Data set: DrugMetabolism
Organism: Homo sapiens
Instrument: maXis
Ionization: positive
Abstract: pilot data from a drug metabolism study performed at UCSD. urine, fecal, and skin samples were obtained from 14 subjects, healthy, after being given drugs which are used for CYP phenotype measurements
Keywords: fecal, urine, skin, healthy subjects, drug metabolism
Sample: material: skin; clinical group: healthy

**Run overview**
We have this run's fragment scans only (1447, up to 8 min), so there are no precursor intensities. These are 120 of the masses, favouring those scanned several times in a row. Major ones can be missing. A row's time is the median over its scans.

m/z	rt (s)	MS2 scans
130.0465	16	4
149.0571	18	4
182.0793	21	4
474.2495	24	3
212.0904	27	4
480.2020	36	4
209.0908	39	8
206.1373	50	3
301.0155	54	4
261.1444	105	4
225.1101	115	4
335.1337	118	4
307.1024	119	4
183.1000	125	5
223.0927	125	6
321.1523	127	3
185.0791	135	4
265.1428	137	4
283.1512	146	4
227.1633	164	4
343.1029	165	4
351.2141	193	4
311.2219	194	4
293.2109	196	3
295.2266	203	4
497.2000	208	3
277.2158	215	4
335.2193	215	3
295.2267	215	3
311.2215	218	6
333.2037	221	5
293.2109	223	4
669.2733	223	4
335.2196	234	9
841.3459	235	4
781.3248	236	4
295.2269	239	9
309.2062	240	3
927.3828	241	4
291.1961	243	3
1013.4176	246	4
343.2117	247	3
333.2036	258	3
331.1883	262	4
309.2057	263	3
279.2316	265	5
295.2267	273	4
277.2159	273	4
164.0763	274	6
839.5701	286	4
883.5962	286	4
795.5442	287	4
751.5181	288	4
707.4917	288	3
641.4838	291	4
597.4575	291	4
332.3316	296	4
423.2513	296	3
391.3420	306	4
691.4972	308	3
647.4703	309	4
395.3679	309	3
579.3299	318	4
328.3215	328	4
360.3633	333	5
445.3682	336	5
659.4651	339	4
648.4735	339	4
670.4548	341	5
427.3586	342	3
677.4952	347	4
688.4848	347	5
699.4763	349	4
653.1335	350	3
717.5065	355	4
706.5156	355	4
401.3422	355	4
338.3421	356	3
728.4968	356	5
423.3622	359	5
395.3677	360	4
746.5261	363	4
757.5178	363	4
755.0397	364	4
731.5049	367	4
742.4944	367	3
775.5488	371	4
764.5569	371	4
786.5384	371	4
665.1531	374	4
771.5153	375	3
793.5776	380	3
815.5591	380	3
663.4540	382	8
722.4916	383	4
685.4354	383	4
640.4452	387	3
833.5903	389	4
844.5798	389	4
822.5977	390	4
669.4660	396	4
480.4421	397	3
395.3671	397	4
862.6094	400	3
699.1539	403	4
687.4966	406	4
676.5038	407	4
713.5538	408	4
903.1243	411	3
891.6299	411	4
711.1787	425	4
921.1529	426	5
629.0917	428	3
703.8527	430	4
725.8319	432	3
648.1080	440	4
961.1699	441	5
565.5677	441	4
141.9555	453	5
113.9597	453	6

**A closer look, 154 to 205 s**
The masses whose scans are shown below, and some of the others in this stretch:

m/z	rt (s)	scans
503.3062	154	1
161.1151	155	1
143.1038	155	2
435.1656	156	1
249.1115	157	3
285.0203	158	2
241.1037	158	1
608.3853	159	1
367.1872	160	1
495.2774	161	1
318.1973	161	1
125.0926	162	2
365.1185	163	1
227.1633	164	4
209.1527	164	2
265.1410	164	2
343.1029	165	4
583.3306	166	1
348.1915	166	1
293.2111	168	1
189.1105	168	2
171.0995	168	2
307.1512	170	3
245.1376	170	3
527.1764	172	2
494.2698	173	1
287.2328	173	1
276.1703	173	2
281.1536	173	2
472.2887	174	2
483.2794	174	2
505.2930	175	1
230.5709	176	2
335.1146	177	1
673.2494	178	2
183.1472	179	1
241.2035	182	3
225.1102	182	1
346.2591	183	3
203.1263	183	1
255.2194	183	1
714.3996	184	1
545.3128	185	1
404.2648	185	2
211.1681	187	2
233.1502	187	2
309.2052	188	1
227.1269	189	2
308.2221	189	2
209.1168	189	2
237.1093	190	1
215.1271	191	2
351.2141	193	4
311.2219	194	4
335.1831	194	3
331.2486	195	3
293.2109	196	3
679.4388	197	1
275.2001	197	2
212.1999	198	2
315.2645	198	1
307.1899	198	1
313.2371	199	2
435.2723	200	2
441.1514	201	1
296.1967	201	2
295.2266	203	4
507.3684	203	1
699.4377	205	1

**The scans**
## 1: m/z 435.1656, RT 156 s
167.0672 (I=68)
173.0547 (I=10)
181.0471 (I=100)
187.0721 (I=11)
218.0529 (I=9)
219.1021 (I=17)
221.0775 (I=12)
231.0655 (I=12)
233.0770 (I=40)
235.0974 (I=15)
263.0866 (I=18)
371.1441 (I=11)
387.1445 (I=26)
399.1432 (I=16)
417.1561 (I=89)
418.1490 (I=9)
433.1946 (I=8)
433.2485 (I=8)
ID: Mass differences fit H2O to 417.1561, 2 H2O to 399.1432. Tentatively Ciwujiatone, COc1cc(C(=O)C2COC(c3cc(OC)c(O)c(OC)c3)C2CO)cc(OC)c1O (C22H26O9, [M+H]+). Likely class: Furanoid lignans.
Chance of each structure for C22H26O9 [M+H]+: Ciwujiatone, COc1cc(C(=O)C2COC(c3cc(OC)c(O)c(OC)c3)C2CO)cc(OC)c1O (0.57) | not listed (0.43)

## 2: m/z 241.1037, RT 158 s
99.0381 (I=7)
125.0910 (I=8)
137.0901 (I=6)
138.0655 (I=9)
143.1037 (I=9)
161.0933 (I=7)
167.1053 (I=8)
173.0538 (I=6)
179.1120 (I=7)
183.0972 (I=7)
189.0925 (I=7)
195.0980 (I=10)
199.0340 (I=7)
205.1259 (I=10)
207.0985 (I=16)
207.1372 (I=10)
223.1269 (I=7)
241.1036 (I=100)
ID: Mass differences fit CH2O2 to 195.0980. Ion formula probably C10H18NaO5+. This ion alone may not settle the call.

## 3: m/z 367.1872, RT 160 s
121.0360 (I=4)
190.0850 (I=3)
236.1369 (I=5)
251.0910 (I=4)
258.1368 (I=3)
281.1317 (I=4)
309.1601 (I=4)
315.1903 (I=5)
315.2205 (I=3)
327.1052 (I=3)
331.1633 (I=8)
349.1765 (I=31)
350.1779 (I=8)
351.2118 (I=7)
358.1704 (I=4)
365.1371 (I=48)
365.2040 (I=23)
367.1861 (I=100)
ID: Mass differences fit H2O to 349.1765, 2 H2O to 331.1633.

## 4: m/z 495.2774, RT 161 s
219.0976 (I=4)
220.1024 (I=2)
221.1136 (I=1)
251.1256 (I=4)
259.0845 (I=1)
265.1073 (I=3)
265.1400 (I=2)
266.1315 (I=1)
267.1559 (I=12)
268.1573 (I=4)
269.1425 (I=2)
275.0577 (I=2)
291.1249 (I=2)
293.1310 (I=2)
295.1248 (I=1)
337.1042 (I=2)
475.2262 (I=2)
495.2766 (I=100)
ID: Ion C21H44NaO11+, likely [M+Na]+ of C21H44O11; structure open. This ion alone may not settle the call.

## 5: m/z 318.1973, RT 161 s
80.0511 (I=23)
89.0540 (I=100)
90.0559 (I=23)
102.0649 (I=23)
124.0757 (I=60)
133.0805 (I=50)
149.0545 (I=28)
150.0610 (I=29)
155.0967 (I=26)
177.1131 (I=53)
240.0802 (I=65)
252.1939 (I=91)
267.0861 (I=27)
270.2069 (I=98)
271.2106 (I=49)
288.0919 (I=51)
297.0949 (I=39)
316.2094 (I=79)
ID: No annotation.

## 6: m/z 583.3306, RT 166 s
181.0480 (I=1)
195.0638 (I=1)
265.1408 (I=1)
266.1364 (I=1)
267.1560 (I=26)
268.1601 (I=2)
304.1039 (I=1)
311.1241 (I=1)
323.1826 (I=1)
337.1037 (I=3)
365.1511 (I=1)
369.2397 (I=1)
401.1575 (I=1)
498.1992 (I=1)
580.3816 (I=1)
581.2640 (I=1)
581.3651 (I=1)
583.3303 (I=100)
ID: Ion C25H52NaO13+, likely [M+Na]+ of C25H52O13; structure open. This ion alone may not settle the call.

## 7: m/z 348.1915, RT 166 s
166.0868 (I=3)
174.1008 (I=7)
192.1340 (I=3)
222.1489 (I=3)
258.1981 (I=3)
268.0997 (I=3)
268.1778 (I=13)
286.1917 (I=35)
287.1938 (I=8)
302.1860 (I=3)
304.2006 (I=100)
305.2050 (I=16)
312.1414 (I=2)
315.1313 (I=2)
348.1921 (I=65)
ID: Mass differences fit CO2 to 304.2006. Ion formula probably C18H26N3O4+.

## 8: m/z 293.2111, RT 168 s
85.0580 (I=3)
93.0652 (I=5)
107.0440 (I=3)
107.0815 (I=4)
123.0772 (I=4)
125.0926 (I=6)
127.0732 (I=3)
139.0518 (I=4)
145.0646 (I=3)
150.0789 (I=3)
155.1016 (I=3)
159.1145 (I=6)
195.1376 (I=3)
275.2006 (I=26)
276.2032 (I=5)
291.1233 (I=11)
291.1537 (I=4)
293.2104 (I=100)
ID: Mass differences fit H2O to 275.2006. The ion is C18H29O3+.

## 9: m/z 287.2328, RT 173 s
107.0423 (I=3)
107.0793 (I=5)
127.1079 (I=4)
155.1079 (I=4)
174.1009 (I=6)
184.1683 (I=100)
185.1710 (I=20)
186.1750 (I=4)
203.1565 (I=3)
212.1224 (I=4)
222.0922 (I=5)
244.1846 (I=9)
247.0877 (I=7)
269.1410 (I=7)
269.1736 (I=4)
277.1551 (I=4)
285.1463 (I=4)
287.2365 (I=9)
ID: [M+H]+ of C15H30N2O3, probably carboxymethyl-dimethyl-[3-(octanoylamino)propyl]azanium, CCCCCCCC(=O)NCCC[N+](C)(C)CC(=O)[O-]. This scan alone may not settle the call.
Chance of each structure for C15H30N2O3 [M+H]+: carboxymethyl-dimethyl-[3-(octanoylamino)propyl]azanium, CCCCCCCC(=O)NCCC[N+](C)(C)CC(=O)[O-] (0.75) | not listed (0.25)

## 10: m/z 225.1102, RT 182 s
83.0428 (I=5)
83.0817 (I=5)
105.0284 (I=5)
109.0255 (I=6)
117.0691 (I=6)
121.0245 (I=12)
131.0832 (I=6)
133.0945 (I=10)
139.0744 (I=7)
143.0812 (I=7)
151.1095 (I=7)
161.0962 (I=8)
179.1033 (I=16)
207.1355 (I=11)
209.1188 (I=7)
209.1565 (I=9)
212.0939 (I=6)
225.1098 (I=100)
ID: Mass differences fit CH2O2 to 179.1033, C2H2O3 to 151.1095. The ion is C10H18NaO4+. This ion alone may not settle the call.

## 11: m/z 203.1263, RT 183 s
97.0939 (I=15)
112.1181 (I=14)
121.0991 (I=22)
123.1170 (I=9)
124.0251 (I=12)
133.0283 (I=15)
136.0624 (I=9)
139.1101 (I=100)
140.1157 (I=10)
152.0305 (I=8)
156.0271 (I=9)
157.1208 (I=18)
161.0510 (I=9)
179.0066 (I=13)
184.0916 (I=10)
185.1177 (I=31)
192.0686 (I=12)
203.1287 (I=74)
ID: Mass differences fit CH2O2 to 157.1208, CH2O2 + H2O to 139.1101. Ion formula probably C10H19O4+.

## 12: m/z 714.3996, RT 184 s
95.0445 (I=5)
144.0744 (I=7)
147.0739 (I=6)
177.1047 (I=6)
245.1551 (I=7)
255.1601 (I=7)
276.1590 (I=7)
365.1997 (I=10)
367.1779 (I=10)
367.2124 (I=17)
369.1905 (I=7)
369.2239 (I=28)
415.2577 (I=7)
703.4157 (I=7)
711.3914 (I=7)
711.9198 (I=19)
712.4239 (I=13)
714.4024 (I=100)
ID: Fragments with one fitting formula: 144.0744 C5H10N3O2+.

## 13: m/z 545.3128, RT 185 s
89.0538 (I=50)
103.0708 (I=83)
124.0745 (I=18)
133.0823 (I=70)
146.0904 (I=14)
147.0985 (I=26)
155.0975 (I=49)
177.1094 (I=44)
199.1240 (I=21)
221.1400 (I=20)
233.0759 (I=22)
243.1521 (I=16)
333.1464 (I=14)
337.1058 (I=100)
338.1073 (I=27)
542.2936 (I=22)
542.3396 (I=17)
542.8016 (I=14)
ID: Fragments with one fitting formula: 146.0904 C5H12N3O2+.

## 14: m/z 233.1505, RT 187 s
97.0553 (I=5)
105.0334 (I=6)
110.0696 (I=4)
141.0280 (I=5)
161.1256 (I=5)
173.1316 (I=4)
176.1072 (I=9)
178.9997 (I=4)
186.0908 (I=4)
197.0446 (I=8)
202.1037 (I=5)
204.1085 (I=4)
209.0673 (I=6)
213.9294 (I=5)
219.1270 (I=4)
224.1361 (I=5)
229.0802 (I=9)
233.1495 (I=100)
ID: The ion is C13H22NaO2+. This ion alone may not settle the call.

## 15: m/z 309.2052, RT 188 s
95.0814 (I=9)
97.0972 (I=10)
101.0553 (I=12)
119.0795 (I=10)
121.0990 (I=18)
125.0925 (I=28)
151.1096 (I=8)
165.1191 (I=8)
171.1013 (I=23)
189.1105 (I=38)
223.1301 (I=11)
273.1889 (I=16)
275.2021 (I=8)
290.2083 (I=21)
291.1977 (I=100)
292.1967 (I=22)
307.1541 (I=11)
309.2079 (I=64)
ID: Ion formula probably C18H29O4+. This scan alone may not settle the call.

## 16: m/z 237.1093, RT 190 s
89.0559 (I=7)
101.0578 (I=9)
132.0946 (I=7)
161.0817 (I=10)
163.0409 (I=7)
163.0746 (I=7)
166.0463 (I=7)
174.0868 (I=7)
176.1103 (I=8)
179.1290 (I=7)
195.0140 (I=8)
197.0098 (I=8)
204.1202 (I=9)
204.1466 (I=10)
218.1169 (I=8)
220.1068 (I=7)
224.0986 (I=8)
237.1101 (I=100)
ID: Ion formula probably C13H17O4+. The call may need more than this one scan.

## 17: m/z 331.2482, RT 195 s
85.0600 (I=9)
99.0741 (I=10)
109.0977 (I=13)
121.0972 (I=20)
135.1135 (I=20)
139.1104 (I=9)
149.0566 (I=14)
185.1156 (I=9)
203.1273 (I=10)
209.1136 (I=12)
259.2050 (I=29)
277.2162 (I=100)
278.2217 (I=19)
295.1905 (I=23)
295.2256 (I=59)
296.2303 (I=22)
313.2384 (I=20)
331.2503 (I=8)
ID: Mass differences fit H2O to 313.2384, 2 H2O to 295.2256, 3 H2O to 277.2162. Ion formula probably C18H35O5+. Likely class: Fatty Acyls.

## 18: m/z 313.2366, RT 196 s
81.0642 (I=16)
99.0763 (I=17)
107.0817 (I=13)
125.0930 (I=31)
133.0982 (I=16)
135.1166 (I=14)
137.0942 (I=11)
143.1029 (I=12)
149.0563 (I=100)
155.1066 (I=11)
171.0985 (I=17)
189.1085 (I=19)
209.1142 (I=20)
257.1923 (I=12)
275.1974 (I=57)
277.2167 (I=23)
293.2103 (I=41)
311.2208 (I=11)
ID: Mass differences fit 2 H2O to 277.2167. Ion formula probably C18H33O4+. Some main peaks are unassigned, so the spectrum may be mixed.

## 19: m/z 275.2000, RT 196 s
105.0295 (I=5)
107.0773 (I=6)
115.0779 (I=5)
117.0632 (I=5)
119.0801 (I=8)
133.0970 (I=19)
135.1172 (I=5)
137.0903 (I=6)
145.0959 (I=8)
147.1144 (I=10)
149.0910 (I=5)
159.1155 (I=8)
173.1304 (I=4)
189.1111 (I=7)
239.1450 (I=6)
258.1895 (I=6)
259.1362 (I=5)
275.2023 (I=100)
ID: Ion formula probably C18H27O2+. This scan alone may not settle the call.

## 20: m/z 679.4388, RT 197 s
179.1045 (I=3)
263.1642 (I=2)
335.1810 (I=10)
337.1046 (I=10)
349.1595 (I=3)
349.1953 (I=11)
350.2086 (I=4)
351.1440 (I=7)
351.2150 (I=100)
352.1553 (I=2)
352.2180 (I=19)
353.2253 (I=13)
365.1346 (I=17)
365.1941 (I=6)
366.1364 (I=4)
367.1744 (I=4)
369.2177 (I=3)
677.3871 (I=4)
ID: Tentative formulas, best first: C38H63O10+, score 0.12.

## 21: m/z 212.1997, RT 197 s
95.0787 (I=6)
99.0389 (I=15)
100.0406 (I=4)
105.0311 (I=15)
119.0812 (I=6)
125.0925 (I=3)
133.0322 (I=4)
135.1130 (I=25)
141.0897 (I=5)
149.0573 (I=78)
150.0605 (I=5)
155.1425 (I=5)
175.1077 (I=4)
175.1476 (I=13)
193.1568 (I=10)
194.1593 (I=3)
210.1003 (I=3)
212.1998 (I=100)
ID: Ion formula probably C13H26NO+. Possibly formed in the source. Some main peaks are unassigned, so the spectrum may be mixed.

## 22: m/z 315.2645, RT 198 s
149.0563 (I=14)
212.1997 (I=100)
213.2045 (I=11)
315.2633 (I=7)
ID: Tentatively carboxymethyl-[3-(decanoylamino)propyl]-dimethylazanium, CCCCCCCCCC(=O)NCCC[N+](C)(C)CC(=O)O (C17H34N2O3, [M+H]+). This scan alone may not settle the call.
Chance of each structure for C17H35N2O3 [M+H]+: carboxymethyl-[3-(decanoylamino)propyl]-dimethylazanium, CCCCCCCCCC(=O)NCCC[N+](C)(C)CC(=O)O (0.68) | not listed (0.32)

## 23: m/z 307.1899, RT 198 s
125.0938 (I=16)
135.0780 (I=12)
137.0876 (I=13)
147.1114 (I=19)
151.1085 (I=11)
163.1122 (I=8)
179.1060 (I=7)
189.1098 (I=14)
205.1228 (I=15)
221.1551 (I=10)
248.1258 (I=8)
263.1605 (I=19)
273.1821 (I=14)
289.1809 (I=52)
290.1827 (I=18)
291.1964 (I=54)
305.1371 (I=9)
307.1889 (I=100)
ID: Ion formula probably C18H27O4+.

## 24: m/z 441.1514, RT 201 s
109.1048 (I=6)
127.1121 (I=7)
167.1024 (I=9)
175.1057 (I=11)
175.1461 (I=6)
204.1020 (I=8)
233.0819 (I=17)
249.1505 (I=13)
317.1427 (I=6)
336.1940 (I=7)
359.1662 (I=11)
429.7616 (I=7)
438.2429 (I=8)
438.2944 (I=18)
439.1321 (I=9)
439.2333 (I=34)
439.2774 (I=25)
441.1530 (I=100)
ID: Ion formula probably C22H26NaO8+. This scan alone may not settle the call.

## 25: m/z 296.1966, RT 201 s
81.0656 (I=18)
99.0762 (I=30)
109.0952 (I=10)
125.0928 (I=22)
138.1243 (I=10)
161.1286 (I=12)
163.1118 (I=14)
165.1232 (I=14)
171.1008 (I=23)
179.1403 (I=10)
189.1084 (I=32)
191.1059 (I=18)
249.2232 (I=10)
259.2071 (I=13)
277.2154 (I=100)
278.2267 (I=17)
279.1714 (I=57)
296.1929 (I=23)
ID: Ion formula probably C15H26N3O3+. This scan alone may not settle the call.
Chance of each structure for C15H22N2O3 [M+NH4]+: RO 20-1724, CCCCOc1cc(CC2CNC(=O)N2)ccc1OC (0.15) | not listed (0.85)

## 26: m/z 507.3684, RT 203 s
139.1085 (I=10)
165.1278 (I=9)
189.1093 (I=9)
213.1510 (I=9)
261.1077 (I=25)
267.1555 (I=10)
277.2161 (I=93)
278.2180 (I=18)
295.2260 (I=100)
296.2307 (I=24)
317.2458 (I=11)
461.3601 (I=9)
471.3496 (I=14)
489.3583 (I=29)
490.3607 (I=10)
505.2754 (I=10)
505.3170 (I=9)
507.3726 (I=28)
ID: Mass differences fit H2O to 489.3583. Ion formula probably C30H51O6+. This scan alone may not settle the call.

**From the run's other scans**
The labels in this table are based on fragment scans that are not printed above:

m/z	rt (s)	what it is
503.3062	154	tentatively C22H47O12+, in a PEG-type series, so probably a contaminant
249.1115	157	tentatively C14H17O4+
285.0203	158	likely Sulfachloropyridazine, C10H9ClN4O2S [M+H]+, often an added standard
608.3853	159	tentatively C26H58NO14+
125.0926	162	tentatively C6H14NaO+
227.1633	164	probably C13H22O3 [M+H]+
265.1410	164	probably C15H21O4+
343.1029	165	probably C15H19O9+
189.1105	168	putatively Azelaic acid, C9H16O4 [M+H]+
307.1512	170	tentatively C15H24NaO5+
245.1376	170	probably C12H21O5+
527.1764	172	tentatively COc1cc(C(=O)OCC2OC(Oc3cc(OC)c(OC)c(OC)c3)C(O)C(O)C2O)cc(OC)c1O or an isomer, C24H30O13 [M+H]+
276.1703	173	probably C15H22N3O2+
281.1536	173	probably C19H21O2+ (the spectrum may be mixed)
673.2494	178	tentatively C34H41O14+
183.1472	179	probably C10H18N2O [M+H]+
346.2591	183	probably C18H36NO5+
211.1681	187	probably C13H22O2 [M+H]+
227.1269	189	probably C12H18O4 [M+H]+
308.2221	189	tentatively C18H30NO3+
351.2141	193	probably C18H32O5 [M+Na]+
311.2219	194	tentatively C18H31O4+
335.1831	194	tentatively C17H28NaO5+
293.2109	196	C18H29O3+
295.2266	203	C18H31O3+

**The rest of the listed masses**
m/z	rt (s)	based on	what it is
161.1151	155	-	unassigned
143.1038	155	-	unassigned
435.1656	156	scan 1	tentatively Ciwujiatone, C22H26O9 [M+H]+
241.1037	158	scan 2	tentatively C10H18NaO5+
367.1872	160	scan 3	unassigned
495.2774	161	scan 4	probably C21H44O11 [M+Na]+
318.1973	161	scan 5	unassigned
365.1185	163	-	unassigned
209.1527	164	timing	probably [M+H-H2O]+ of the molecule that gives 227.1633 (C13H22O3)
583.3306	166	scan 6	probably C25H52O13 [M+Na]+
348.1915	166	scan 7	tentatively C18H26N3O4+
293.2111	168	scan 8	probably C18H29O3+
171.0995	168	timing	probably [M+H-H2O]+ of the molecule that gives 189.1105 (putatively Azelaic acid)
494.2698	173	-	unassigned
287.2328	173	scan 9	likely carboxymethyl-dimethyl-[3-(octanoylamino)propyl]azanium, C15H30N2O3 [M+H]+, usually a lab contaminant
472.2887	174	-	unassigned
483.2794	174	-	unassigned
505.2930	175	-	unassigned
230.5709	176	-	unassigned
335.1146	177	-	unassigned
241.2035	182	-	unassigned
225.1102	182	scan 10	probably C10H18NaO4+
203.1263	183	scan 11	tentatively C10H19O4+
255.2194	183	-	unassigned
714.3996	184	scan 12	unassigned
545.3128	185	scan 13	unassigned
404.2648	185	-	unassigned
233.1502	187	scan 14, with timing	probably [M+Na]+ of the molecule that gives 211.1681 (C13H22O2)
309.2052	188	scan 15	tentatively C18H29O4+
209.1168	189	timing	probably [M+H-H2O]+ of the molecule that gives 227.1269 (C12H18O4)
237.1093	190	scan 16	tentatively C13H17O4+
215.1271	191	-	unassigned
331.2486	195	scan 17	tentatively C18H35O5+
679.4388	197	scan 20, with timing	probably [2M+Na]+ of the molecule that gives 351.2141 (C18H32O5)
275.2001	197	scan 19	tentatively C18H27O2+
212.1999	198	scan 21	tentatively C13H26NO+ (the spectrum may be mixed)
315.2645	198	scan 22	tentatively carboxymethyl-[3-(decanoylamino)propyl]-dimethylazanium, C17H34N2O3 [M+H]+, usually a lab contaminant
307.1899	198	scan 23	tentatively C18H27O4+
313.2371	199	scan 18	tentatively C18H33O4+ (the spectrum may be mixed)
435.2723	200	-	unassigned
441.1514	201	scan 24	tentatively C22H26NaO8+
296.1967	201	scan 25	tentatively C15H26N3O3+
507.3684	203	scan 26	tentatively C30H51O6+
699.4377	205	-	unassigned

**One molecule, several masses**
- At 164 s, 2 masses probably come from one molecule, C13H22O3: 227.1633 [M+H]+ and 209.1527 [M+H-H2O]+.
- At 168 s, 2 masses probably come from one molecule, putatively Azelaic acid (C9H16O4): 189.1105 [M+H]+ and 171.0995 [M+H-H2O]+.
- At 187 s, 2 masses probably come from one molecule, C13H22O2: 211.1681 [M+H]+ and 233.1502 [M+Na]+.
- At 189 s, 2 masses probably come from one molecule, C12H18O4: 227.1269 [M+H]+ and 209.1168 [M+H-H2O]+.
- At 193 s, 2 masses probably come from one molecule, C18H32O5: 351.2141 [M+Na]+ and 679.4388 [2M+Na]+.